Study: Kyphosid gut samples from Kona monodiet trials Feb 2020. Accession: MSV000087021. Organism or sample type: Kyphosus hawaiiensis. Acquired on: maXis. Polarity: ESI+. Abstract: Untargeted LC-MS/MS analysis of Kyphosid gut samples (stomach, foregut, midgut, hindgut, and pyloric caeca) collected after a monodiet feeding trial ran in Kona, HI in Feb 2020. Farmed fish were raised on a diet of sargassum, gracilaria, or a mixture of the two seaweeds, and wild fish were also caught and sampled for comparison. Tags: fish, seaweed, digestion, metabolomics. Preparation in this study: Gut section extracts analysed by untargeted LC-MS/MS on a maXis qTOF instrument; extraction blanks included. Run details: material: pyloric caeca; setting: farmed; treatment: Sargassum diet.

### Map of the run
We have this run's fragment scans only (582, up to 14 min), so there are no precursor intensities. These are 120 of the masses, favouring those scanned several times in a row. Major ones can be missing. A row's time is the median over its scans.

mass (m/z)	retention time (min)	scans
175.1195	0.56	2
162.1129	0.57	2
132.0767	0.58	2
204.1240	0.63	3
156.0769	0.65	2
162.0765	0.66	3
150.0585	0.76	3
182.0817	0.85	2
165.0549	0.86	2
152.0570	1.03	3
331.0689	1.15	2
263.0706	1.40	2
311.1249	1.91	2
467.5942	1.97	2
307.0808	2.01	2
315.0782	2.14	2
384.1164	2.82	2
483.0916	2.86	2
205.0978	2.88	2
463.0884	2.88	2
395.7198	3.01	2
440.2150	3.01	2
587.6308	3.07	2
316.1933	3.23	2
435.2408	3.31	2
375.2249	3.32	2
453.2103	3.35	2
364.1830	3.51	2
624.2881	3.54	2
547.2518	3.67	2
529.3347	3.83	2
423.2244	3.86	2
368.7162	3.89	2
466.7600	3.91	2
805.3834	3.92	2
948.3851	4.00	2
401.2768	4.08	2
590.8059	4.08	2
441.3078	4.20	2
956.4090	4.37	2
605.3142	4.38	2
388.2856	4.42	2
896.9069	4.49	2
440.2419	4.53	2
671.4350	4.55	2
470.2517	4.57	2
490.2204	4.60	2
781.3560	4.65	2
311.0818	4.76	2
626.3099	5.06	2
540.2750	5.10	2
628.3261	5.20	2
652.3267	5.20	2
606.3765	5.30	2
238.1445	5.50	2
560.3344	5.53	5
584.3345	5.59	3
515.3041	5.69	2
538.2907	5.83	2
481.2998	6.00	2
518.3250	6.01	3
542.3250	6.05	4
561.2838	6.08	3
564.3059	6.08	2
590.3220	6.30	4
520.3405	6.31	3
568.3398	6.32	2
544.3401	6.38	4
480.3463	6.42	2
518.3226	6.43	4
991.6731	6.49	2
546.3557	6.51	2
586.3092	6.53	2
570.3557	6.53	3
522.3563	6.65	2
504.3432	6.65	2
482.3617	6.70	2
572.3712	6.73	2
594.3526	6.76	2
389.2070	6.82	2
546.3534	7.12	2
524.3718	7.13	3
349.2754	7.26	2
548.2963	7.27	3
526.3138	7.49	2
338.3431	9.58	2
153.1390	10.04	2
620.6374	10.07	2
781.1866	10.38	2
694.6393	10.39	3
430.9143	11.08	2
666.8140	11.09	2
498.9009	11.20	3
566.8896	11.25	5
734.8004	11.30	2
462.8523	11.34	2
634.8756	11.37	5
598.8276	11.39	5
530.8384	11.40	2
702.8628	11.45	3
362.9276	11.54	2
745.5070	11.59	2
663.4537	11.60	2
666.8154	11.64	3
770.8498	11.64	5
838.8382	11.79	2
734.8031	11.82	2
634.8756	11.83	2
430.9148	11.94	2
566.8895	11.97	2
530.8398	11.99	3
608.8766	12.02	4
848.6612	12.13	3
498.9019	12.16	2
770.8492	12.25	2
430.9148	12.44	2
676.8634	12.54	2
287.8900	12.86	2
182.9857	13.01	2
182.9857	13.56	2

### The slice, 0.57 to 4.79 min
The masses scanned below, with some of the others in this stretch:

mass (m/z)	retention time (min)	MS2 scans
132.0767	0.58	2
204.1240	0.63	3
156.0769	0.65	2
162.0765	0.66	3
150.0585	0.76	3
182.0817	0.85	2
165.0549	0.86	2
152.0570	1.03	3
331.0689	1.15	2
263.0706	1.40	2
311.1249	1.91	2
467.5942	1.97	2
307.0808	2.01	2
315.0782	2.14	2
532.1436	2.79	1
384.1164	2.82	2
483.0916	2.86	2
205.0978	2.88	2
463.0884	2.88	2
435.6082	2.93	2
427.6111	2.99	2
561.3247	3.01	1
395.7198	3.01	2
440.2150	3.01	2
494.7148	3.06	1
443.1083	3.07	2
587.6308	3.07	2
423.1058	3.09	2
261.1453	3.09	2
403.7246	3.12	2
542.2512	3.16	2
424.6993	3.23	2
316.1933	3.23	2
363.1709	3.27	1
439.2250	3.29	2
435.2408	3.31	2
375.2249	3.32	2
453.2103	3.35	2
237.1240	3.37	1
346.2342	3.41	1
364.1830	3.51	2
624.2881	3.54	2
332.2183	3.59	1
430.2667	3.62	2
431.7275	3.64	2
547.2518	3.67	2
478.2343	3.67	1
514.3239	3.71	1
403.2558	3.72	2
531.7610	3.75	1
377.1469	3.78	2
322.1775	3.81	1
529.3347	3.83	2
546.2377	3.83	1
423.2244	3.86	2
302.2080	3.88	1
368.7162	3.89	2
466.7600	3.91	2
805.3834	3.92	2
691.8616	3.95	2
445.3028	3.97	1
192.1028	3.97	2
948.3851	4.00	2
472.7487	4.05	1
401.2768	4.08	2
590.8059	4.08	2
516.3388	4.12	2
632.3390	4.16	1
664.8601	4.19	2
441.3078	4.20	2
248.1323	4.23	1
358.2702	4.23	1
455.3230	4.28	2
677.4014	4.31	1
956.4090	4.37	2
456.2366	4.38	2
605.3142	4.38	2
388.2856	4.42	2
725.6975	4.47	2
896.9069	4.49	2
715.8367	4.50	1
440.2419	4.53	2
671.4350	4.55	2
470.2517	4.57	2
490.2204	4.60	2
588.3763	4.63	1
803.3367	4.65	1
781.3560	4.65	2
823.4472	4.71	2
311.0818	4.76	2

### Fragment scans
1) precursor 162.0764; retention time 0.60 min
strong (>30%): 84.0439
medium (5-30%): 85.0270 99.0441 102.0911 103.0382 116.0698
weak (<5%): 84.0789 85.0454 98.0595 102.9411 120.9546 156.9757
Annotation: [M+H]+ of C6H11NO4; best candidate, uncertain: Glutamic acid gamma methyl ester, COC(=O)CCC(N)C(=O)O. Estimated probability 0.59.
Assigned peaks: 116.0698 = C5H10NO2+; 103.0382 = C4H7O3+; 99.0441 = C5H7O2+; 84.0439 = C4H6NO+
Ranked candidates for C6H11NO4 [M+H]+: Glutamic acid gamma methyl ester, COC(=O)CCC(N)C(=O)O (0.59); none of these (0.41)

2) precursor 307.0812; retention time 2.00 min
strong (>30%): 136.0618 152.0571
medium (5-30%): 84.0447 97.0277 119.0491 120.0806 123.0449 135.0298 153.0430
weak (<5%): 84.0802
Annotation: Small ions: 120.0806 C8H10N+, 84.0447 C4H6NO+.

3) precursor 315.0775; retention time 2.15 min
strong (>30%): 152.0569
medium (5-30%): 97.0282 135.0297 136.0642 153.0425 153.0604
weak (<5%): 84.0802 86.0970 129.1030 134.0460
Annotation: Formula candidates: C11H15N4O5S+, score 0.26.

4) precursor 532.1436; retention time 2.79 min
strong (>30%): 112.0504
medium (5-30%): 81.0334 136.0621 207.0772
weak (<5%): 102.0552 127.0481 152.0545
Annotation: [M+H]+ of C19H26N5O11P; a weak lead is Cc1cn(C2CC(O)C(COP(=O)(O)OC3CC(n4ccc(N)nc4=O)OC3CO)O2)c(=O)[nH]c1=O or something close to it. Estimated probability 0.51. Class: Pyrimidine nucleotides.
Assigned peaks: 152.0545 = C4H10NO5+; 112.0504 = C4H6N3O+; 102.0552 = C4H8NO2+; 81.0334 = C5H5O+
Ranked candidates for C19H26N5O11P [M+H]+: Cc1cn(C2CC(O)C(COP(=O)(O)OC3CC(n4ccc(N)nc4=O)OC3CO)O2)c(=O)[nH]c1=O (0.32); Cc1cn(C2CC(OP(=O)(O)OCC3OC(n4ccc(N)nc4=O)CC3O)C(CO)O2)c(=O)[nH]c1=O (0.30); none of these (0.38)

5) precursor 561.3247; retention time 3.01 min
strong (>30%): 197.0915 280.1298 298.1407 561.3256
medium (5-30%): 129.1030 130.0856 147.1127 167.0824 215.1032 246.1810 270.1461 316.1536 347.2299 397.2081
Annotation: Small ions: 129.1030 C6H13N2O+.

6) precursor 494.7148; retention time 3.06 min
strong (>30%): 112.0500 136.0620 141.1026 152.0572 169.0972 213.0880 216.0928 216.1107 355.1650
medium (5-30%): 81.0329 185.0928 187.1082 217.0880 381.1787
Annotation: Small ions: 141.1026 C7H13N2O+, 112.0500 C4H6N3O+.

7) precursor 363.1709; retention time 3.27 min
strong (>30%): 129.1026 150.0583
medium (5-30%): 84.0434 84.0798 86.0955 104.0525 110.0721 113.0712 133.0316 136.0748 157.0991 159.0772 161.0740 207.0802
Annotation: Ion C14H27N4O5S+, likely [M+H]+ of C14H26N4O5S; structure open. Estimated probability 0.95.
Assigned peaks: 207.0802 = C7H15N2O3S+; 161.0740 = C6H13N2OS+; 150.0583 = C5H12NO2S+; 136.0748 = C8H10NO+; 133.0316 = C5H9O2S+; 129.1026 = C6H13N2O+; 113.0712 = C5H9N2O+; 104.0525 = C4H10NS+; 86.0955 = C5H12N+; 84.0798 = C5H10N+; 84.0434 = C4H6NO+
Ranked candidates for C14H26N4O5S [M+H]+: CSCCC(NC(=O)CNC(=O)C(NC(=O)CN)C(C)C)C(=O)O (in silico) (0.17); none of these (0.83)

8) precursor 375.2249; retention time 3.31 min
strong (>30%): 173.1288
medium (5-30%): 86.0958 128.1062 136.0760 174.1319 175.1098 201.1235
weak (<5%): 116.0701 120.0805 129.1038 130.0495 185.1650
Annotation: Ion C16H31N4O6+, likely [M+H]+ of C16H30N4O6; structure open. Estimated probability 0.97.
Assigned peaks: 201.1235 = C9H17N2O3+; 173.1288 = C8H17N2O2+; 136.0760 = C8H10NO+; 128.1062 = C7H14NO+; 86.0958 = C5H12N+

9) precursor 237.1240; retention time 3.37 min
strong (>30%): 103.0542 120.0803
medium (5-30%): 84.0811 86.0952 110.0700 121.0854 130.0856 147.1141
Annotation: Ion C12H17N2O3+, likely [M+H]+ of C12H16N2O3; structure open. Estimated probability 0.97.
Assigned peaks: 130.0856 = C6H12NO2+; 120.0803 = C8H10N+; 103.0542 = C8H7+; 86.0952 = C5H12N+; 84.0811 = C5H10N+

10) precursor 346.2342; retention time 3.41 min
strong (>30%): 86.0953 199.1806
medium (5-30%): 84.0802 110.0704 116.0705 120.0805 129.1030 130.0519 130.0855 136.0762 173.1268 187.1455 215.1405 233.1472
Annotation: Ion C16H32N3O5+, likely [M+H]+ of C16H31N3O5; structure open. Estimated probability 0.97.
Assigned peaks: 215.1405 = C13H17N3+•; 199.1806 = C11H23N2O+; 136.0762 = C8H10NO+; 130.0855 = C6H12NO2+; 129.1030 = C6H13N2O+; 120.0805 = C8H10N+; 116.0705 = C5H10NO2+; 110.0704 = C5H8N3+; 86.0953 = C5H12N+; 84.0802 = C5H10N+

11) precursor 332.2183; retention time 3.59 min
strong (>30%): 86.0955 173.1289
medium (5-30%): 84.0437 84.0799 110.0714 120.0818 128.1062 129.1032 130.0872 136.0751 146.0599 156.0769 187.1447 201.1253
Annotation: Ion C15H30N3O5+, likely [M+H]+ of C15H29N3O5; structure open. Estimated probability 0.93.
Assigned peaks: 201.1253 = C12H15N3+•; 187.1447 = C9H19N2O2+; 173.1289 = C8H17N2O2+; 156.0769 = C6H10N3O2+; 146.0599 = C9H8NO+; 136.0751 = C8H10NO+; 128.1062 = C7H14NO+; 110.0714 = C5H8N3+; 86.0955 = C5H12N+; 84.0799 = C5H10N+; 84.0437 = C4H6NO+
Ranked candidates for C15H29N3O5 [M+H]+: Ser-Leu-Leu, CC(C)CC(NC(=O)C(CC(C)C)NC(=O)C(N)CO)C(=O)O (0.08); Ser-Leu-Ile, CCC(C)C(NC(=O)C(CC(C)C)NC(=O)C(N)CO)C(=O)O (0.05); Ser-Ile-Ile, CCC(C)C(NC(=O)C(NC(=O)C(N)CO)C(C)CC)C(=O)O (0.05); Ser-Ile-Leu, CCC(C)C(NC(=O)C(N)CO)C(=O)NC(CC(C)C)C(=O)O (0.04); none of these (0.78)

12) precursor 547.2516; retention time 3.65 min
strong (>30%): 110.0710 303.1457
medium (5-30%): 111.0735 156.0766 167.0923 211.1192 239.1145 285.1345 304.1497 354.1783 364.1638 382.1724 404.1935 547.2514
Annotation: Ion C25H35N6O8+, likely [M+H]+ of C25H34N6O8; structure open. Estimated probability 0.99.
Assigned peaks: 547.2514 = precursor; 382.1724 = C16H24N5O6+; 364.1638 = C21H22N3O3+; 303.1457 = C15H19N4O3+; 211.1192 = C9H15N4O2+; 167.0923 = C7H11N4O+; 156.0766 = C6H10N3O2+; 110.0710 = C5H8N3+

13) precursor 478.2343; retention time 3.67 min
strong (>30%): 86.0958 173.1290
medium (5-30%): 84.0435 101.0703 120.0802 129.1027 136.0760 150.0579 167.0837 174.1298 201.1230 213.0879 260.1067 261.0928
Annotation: Ion C19H36N5O7S+, likely [M+H]+ of C19H35N5O7S; structure open. Estimated probability 0.90.
Assigned peaks: 261.0928 = C15H17O2S+; 213.0879 = C9H13N2O4+; 201.1230 = C9H17N2O3+; 173.1290 = C8H17N2O2+; 167.0837 = C5H15N2O2S+; 150.0579 = C5H12NO2S+; 136.0760 = C8H10NO+; 129.1027 = C6H13N2O+; 120.0802 = C8H10N+; 101.0703 = C4H9N2O+; 86.0958 = C5H12N+; 84.0435 = C4H6NO+
Ranked candidates for C19H35N5O7S [M+H]+: CSCCC(NC(=O)C(CCC(N)=O)NC(=O)C(CC(C)C)NC(=O)C(N)CO)C(=O)O (in silico) (0.08); CCC(C)C(NC(=O)C(N)CO)C(=O)NC(CCC(N)=O)C(=O)NC(CCSC)C(=O)O (in silico) (0.06); none of these (0.86)

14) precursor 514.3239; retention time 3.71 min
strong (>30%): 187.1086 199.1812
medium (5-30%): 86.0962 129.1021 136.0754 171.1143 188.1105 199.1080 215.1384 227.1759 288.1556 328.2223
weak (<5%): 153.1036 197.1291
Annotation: Ion C24H44N5O7+, likely [M+H]+ of C24H43N5O7; structure open. Estimated probability 0.96.
Assigned peaks: 328.2223 = C16H30N3O4+; 288.1556 = C12H22N3O5+; 227.1759 = C12H23N2O2+; 215.1384 = C10H19N2O3+; 199.1812 = C11H23N2O+; 199.1080 = C9H15N2O3+; 197.1291 = C10H17N2O2+; 187.1086 = C8H15N2O3+; 136.0754 = C8H10NO+; 129.1021 = C6H13N2O+; 86.0962 = C5H12N+

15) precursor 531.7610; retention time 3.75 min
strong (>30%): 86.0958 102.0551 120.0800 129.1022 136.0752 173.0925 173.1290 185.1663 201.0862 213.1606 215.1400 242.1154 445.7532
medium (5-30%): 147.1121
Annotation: Small ions: 147.1121 C6H15N2O2+, 120.0800 C8H10N+, 102.0551 C4H8NO2+, 86.0958 C5H12N+.

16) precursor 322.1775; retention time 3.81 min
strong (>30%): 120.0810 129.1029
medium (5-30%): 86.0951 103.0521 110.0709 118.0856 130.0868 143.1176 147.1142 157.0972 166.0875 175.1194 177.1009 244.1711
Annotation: Ion C16H24N3O4+, likely [M+H]+ of C16H23N3O4; structure open. Estimated probability 0.95.
Assigned peaks: 177.1009 = C10H13N2O+; 157.0972 = C7H13N2O2+; 143.1176 = C7H15N2O+; 130.0868 = C6H12NO2+; 129.1029 = C6H13N2O+; 120.0810 = C8H10N+; 118.0856 = C5H12NO2+; 110.0709 = C5H8N3+

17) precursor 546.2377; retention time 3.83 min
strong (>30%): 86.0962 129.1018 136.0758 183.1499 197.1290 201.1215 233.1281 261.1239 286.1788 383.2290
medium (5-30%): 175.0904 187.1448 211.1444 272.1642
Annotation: Small ions: 136.0758 C8H10NO+, 86.0962 C5H12N+.

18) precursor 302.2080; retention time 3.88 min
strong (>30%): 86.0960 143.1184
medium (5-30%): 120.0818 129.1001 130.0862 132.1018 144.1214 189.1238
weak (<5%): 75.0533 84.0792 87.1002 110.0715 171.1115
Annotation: Ion C14H28N3O4+, likely [M+H]+ of C14H27N3O4; structure open. Estimated probability 0.98.
Assigned peaks: 189.1238 = C8H17N2O3+; 143.1184 = C7H15N2O+; 132.1018 = C6H14NO2+; 130.0862 = C6H12NO2+; 110.0715 = C5H8N3+; 86.0960 = C5H12N+
Ranked candidates for C14H27N3O4 [M+H]+: Gly-Ile-Ile, CCC(C)C(NC(=O)C(NC(=O)CN)C(C)CC)C(=O)O (0.17); Gly-Leu-Ile, CCC(C)C(NC(=O)C(CC(C)C)NC(=O)CN)C(=O)O (0.05); Gly-Ile-Leu, CCC(C)C(NC(=O)CN)C(=O)NC(CC(C)C)C(=O)O (0.04); none of these (0.74)

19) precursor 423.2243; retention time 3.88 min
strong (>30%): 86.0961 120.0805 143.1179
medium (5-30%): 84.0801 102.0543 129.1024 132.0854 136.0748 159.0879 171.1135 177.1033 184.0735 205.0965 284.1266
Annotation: Ion C20H31N4O6+, likely [M+H]+ of C20H30N4O6; structure open. Estimated probability 0.96.
Assigned peaks: 284.1266 = C17H18NO3+; 205.0965 = C11H13N2O2+; 171.1135 = C8H15N2O2+; 159.0879 = C5H11N4O2+; 143.1179 = C7H15N2O+; 136.0748 = C8H10NO+; 129.1024 = C6H13N2O+; 120.0805 = C8H10N+; 102.0543 = C4H8NO2+; 86.0961 = C5H12N+; 84.0801 = C5H10N+
Ranked candidates for C20H30N4O6 [M+H]+: CC(C)CC(NC(=O)CNC(=O)C(N)Cc1ccccc1)C(=O)NC(CO)C(=O)O (in silico) (0.08); CCC(C)C(NC(=O)CNC(=O)C(N)Cc1ccccc1)C(=O)NC(CO)C(=O)O (in silico) (0.03); none of these (0.89)

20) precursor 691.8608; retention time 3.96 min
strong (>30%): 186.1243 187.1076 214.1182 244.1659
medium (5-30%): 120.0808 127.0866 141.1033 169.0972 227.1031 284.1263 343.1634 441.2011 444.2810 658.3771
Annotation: Small ions: 120.0808 C8H10N+.

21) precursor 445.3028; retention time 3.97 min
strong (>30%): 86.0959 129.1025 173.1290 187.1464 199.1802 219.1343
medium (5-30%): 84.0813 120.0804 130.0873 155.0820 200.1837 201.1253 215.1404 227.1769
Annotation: Ion C21H41N4O6+, likely [M+H]+ of C21H40N4O6; structure open. Estimated probability 0.94.
Assigned peaks: 219.1343 = C9H19N2O4+; 215.1404 = C13H17N3+•; 201.1253 = C12H15N3+•; 199.1802 = C11H23N2O+; 173.1290 = C8H17N2O2+; 155.0820 = C7H11N2O2+; 129.1025 = C6H13N2O+; 120.0804 = C8H10N+; 86.0959 = C5H12N+; 84.0813 = C5H10N+

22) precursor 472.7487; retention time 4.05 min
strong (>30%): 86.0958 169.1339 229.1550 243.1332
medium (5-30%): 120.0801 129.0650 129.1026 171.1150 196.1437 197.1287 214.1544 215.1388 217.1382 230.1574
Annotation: Small ions: 169.1339 C9H17N2O+, 129.1026 C6H13N2O+, 129.0650 C5H9N2O2+, 120.0801 C8H10N+, 86.0958 C5H12N+.

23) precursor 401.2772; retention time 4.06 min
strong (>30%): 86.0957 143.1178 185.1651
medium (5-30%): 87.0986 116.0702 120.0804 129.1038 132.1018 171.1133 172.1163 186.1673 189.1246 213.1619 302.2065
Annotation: Ion C19H37N4O5+, likely [M+H]+ of C19H36N4O5; structure open. Estimated probability 0.93.
Assigned peaks: 302.2065 = C14H28N3O4+; 189.1246 = C11H15N3+•; 185.1651 = C10H21N2O+; 171.1133 = C8H15N2O2+; 143.1178 = C7H15N2O+; 132.1018 = C6H14NO2+; 120.0804 = C8H10N+; 116.0702 = C5H10NO2+; 86.0957 = C5H12N+

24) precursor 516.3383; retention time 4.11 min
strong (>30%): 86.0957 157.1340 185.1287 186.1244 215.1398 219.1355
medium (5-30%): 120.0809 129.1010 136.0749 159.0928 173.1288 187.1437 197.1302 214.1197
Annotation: Ion C24H46N5O7+, likely [M+H]+ of C24H45N5O7; structure open. Estimated probability 0.94.
Assigned peaks: 219.1355 = C12H17N3O+•; 215.1398 = C10H19N2O3+; 187.1437 = C9H19N2O2+; 185.1287 = C9H17N2O2+; 173.1288 = C8H17N2O2+; 157.1340 = C8H17N2O+; 136.0749 = C8H10NO+; 120.0809 = C8H10N+; 86.0957 = C5H12N+
Ranked candidates for C24H45N5O7 [M+H]+: CC(C)CC(NC(=O)C(C)N)C(=O)NC(CC(C)C)C(=O)NC(C(=O)NC(C(=O)O)C(C)C)C(C)O (in silico) (0.08); CCC(C)C(NC(=O)C(C)N)C(=O)NC(CC(C)C)C(=O)NC(C(=O)NC(C(=O)O)C(C)C)C(C)O (in silico) (0.05); none of these (0.87)

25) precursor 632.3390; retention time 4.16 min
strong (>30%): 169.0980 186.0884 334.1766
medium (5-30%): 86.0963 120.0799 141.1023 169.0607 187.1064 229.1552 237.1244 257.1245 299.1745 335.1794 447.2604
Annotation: Small ions: 120.0799 C8H10N+, 86.0963 C5H12N+.

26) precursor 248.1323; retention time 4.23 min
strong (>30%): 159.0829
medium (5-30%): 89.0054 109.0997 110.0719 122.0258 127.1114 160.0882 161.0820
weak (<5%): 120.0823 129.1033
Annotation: Composition C11H22NO3S+; not identified further. Estimated probability 0.97. Class: Carboxylic acids and derivatives.
Assigned peaks: 159.0829 = C8H15OS+; 127.1114 = C8H15O+; 122.0258 = C3H8NO2S+; 89.0054 = C3H5OS+

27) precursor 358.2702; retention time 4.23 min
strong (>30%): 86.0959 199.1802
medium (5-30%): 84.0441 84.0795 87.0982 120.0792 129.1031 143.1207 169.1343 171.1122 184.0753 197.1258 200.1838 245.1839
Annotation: Ion C18H36N3O4+, likely [M+H]+ of C18H35N3O4; structure open. Estimated probability 0.98.
Assigned peaks: 245.1839 = C12H25N2O3+; 199.1802 = C11H23N2O+; 184.0753 = C12H10NO+; 171.1122 = C8H15N2O2+; 169.1343 = C9H17N2O+; 86.0959 = C5H12N+; 84.0441 = C4H6NO+
Ranked candidates for C18H35N3O4 [M+H]+: Leu-leu-leu, CC(C)CC(N)C(=O)NC(CC(C)C)C(=O)NC(CC(C)C)C(=O)O (0.10); none of these (0.90)

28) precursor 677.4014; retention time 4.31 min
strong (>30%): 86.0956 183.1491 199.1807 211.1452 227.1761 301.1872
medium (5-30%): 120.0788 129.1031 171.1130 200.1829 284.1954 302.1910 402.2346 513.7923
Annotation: Small ions: 86.0956 C5H12N+.

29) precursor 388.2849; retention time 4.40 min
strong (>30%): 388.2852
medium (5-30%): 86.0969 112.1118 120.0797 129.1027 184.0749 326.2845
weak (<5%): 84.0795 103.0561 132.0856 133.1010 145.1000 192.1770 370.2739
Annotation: C24H38NO3+ fits the precursor's mass; [M+H]+ of C24H37NO3. Structure not assigned.
Assigned peaks: 388.2852 = precursor; 370.2739 = C24H36NO2+; 326.2845 = C23H36N+; 184.0749 = C12H10NO+; 145.1000 = C11H13+; 133.1010 = C10H13+; 120.0797 = C8H10N+; 112.1118 = C7H14N+; 86.0969 = C5H12N+

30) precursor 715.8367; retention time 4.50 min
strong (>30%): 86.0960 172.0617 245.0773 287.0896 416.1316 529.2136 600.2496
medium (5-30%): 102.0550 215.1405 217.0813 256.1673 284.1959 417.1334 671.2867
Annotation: Small ions: 102.0550 C4H8NO2+, 86.0960 C5H12N+.

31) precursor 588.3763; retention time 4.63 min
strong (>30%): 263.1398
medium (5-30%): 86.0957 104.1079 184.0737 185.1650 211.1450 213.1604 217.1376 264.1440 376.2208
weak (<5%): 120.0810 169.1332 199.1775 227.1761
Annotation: Ion C31H50N5O6+, likely [M+H]+ of C31H49N5O6; structure open. Estimated probability 0.97. Class: Polypeptides.
Assigned peaks: 263.1398 = C14H19N2O3+; 227.1761 = C12H23N2O2+; 213.1604 = C11H21N2O2+; 211.1450 = C11H19N2O2+; 185.1650 = C10H21N2O+; 169.1332 = C9H17N2O+; 120.0810 = C8H10N+; 104.1079 = C5H14NO+; 86.0957 = C5H12N+
Ranked candidates for C31H49N5O6 [M+H]+: CCC(C)C(NC(=O)C(N)C(C)C)C(=O)NC(C(=O)N1CCCC1C(=O)NC(Cc1ccccc1)C(=O)O)C(C)CC (in silico) (0.11); none of these (0.89)

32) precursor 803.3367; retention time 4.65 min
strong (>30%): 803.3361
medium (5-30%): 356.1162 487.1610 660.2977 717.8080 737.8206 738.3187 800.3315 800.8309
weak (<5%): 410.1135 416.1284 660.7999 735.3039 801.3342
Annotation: No confident match or formula.

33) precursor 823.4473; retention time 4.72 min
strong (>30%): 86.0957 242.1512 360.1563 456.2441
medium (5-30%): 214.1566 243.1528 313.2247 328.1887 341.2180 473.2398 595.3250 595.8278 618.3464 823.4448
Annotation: Small ions: 86.0957 C5H12N+.

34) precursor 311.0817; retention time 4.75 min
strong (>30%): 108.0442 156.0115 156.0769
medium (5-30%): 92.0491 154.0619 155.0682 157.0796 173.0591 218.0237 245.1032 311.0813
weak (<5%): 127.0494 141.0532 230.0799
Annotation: [M+H]+ of C12H14N4O4S, probably Sulfadimethoxine, COc1cc(NS(=O)(=O)c2ccc(N)cc2)nc(OC)n1. Estimated probability 0.79. Class: Benzene and substituted derivatives.
Assigned peaks: 311.0813 = precursor; 245.1032 = C12H13N4O2+; 218.0237 = C6H8N3O4S+ from *S(=O)(=O)Nc1cc(OC)nc(OC)n1; 156.0769 = C6H10N3O2+ from *Nc1cc(OC)nc(OC)n1; 156.0115 = C6H6NO2S+ from *S(=O)(=O)c1ccc(N)cc1; 108.0442 = C6H6NO+; 92.0491 = C6H6N+ from *c1ccc(N)cc1
Ranked candidates for C12H14N4O4S [M+H]+: Sulfadimethoxine, COc1cc(NS(=O)(=O)c2ccc(N)cc2)nc(OC)n1 (0.79); sulphamoprine, COc1cc(OC)nc(NS(=O)(=O)c2ccc(N)cc2)n1 (0.09); Sulfadoxine, COc1ncnc(NS(=O)(=O)c2ccc(N)cc2)c1OC (0.05); none of these (0.07)

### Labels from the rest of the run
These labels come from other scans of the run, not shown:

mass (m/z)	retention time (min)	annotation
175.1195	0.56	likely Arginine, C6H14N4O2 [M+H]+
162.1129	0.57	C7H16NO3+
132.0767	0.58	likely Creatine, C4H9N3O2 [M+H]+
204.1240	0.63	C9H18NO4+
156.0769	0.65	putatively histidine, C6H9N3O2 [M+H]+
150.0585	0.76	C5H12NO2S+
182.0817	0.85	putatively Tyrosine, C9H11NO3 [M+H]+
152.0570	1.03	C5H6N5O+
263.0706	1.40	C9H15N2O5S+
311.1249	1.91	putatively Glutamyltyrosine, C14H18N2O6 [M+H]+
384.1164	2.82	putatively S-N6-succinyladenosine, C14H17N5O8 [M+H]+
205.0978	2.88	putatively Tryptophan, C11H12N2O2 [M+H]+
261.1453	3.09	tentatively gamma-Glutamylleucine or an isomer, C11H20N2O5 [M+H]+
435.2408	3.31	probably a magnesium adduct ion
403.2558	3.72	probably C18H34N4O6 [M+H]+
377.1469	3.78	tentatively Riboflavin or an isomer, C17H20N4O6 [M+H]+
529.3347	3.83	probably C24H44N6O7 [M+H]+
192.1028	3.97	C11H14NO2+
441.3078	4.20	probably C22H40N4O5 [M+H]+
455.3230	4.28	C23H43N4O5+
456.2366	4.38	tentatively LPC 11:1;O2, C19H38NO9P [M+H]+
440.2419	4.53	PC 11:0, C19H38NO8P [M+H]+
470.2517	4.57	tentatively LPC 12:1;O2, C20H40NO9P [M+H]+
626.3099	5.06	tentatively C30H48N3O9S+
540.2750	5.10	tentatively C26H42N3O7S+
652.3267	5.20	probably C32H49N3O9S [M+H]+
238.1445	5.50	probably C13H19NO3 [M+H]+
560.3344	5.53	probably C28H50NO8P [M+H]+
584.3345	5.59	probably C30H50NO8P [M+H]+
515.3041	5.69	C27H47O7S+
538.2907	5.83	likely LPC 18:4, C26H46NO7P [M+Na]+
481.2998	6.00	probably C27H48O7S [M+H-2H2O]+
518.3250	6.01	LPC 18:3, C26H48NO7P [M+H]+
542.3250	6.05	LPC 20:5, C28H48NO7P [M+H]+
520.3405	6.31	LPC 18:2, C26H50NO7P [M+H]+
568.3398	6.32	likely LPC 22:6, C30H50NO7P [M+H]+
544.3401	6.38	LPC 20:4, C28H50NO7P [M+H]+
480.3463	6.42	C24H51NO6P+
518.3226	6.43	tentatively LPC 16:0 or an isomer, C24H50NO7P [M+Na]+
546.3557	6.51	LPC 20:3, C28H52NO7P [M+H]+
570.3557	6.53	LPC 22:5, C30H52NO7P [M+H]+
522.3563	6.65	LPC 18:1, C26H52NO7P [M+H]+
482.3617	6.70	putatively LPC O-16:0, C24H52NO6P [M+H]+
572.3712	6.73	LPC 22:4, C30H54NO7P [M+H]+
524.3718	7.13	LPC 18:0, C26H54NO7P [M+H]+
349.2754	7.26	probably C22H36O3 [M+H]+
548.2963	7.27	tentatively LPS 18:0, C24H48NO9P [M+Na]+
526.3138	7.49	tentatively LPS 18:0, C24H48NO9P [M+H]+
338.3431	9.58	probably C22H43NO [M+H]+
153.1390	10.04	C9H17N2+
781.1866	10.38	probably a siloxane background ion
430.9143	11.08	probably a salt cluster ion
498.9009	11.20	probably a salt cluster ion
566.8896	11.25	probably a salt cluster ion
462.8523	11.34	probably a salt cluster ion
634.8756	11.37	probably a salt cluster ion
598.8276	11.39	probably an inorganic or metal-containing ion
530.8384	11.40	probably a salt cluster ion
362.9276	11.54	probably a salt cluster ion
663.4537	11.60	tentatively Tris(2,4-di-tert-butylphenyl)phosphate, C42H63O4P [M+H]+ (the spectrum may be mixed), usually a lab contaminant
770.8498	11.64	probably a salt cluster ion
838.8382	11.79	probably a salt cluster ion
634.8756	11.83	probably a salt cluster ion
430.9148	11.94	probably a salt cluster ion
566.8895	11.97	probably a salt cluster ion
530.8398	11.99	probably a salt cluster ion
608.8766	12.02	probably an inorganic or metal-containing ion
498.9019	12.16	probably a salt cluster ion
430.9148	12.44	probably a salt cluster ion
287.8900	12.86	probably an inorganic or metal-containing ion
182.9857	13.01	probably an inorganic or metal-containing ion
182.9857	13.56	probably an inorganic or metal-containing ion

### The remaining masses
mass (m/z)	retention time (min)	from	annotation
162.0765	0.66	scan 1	tentatively Glutamic acid gamma methyl ester, C6H11NO4 [M+H]+
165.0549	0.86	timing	probably [M+H-NH3]+ of the molecule that gives 182.0817 (putatively Tyrosine)
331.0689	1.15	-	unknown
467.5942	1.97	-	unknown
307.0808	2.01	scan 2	unknown
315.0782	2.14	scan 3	unknown
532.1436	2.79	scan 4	tentatively Cc1cn(C2CC(O)C(COP(=O)(O)OC3CC(n4ccc(N)nc4=O)OC3CO)O2)c(=O)[nH]c1=O or an isomer, C19H26N5O11P [M+H]+
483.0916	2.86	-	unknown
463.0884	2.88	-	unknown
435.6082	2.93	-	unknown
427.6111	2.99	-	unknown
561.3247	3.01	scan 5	unknown
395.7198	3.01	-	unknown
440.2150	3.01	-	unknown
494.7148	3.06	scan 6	unknown
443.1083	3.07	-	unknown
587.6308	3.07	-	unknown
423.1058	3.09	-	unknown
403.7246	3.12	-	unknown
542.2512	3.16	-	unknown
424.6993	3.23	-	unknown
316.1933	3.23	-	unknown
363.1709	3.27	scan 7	probably C14H26N4O5S [M+H]+
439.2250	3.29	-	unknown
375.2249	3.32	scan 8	probably C16H30N4O6 [M+H]+
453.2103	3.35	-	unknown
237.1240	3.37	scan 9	probably C12H16N2O3 [M+H]+
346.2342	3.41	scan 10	probably C16H31N3O5 [M+H]+
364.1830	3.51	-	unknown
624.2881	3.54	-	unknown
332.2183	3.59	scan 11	probably C15H29N3O5 [M+H]+
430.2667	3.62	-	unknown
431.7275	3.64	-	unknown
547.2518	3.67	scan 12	probably C25H34N6O8 [M+H]+
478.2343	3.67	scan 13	probably C19H35N5O7S [M+H]+
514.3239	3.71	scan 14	probably C24H43N5O7 [M+H]+
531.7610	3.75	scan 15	unknown
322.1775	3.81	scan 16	probably C16H23N3O4 [M+H]+
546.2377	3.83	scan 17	unknown
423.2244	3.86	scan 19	probably C20H30N4O6 [M+H]+
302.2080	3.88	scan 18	probably C14H27N3O4 [M+H]+
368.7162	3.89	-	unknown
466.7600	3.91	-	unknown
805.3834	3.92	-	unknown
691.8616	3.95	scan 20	unknown
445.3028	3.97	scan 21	probably C21H40N4O6 [M+H]+
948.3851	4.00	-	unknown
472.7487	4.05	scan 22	unknown
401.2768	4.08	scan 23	probably C19H36N4O5 [M+H]+
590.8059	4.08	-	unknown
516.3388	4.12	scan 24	probably C24H45N5O7 [M+H]+
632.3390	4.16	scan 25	unknown
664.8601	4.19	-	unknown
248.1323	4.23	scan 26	C11H22NO3S+
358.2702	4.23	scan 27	probably C18H35N3O4 [M+H]+
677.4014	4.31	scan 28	unknown
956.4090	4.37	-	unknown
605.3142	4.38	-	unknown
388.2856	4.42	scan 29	probably C24H37NO3 [M+H]+
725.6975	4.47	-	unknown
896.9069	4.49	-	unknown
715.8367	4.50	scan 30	unknown
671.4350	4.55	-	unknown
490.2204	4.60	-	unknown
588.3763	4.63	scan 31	probably C31H49N5O6 [M+H]+
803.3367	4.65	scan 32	unknown
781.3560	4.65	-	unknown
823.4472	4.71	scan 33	unknown
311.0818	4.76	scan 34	likely Sulfadimethoxine, C12H14N4O4S [M+H]+, often an added standard
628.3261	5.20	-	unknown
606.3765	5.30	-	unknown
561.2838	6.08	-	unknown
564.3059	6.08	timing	probably [M+Na]+ of the molecule that gives 542.3250 (LPC 20:5)
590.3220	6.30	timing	probably [M+Na]+ of the molecule that gives 568.3398 (likely LPC 22:6)
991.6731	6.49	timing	probably [2M+H]+ of the molecule that gives 518.3226 (tentatively LPC 16:0 or an isomer)
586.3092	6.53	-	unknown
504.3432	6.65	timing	probably [M+Na]+ of the molecule that gives 482.3617 (putatively LPC O-16:0)
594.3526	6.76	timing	probably [M+Na]+ of the molecule that gives 572.3712 (LPC 22:4)
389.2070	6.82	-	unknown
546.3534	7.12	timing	probably [M+Na]+ of the molecule that gives 524.3718 (LPC 18:0)
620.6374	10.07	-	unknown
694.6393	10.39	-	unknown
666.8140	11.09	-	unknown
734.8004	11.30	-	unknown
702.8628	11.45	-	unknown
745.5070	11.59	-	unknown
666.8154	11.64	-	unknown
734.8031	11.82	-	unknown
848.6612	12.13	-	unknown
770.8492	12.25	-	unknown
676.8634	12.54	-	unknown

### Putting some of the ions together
- At 0.85 min, 2 masses probably come from one molecule, putatively Tyrosine (C9H11NO3): 182.0817 [M+H]+ and 165.0549 [M+H-NH3]+.
- At 6.05 min, 2 masses probably come from one molecule, LPC 20:5 (C28H48NO7P): 542.3250 [M+H]+ and 564.3059 [M+Na]+.
- At 6.32 min, 2 masses probably come from one molecule, likely LPC 22:6 (C30H50NO7P): 568.3398 [M+H]+ and 590.3220 [M+Na]+.
- At 6.43 min, 2 masses probably come from one molecule, tentatively LPC 16:0 or an isomer (C24H50NO7P): 518.3226 [M+Na]+ and 991.6731 [2M+H]+.
- At 6.70 min, 2 masses probably come from one molecule, putatively LPC O-16:0 (C24H52NO6P): 482.3617 [M+H]+ and 504.3432 [M+Na]+.
- At 6.73 min, 2 masses probably come from one molecule, LPC 22:4 (C30H54NO7P): 572.3712 [M+H]+ and 594.3526 [M+Na]+.
- At 7.13 min, 2 masses probably come from one molecule, LPC 18:0 (C26H54NO7P): 524.3718 [M+H]+ and 546.3534 [M+Na]+.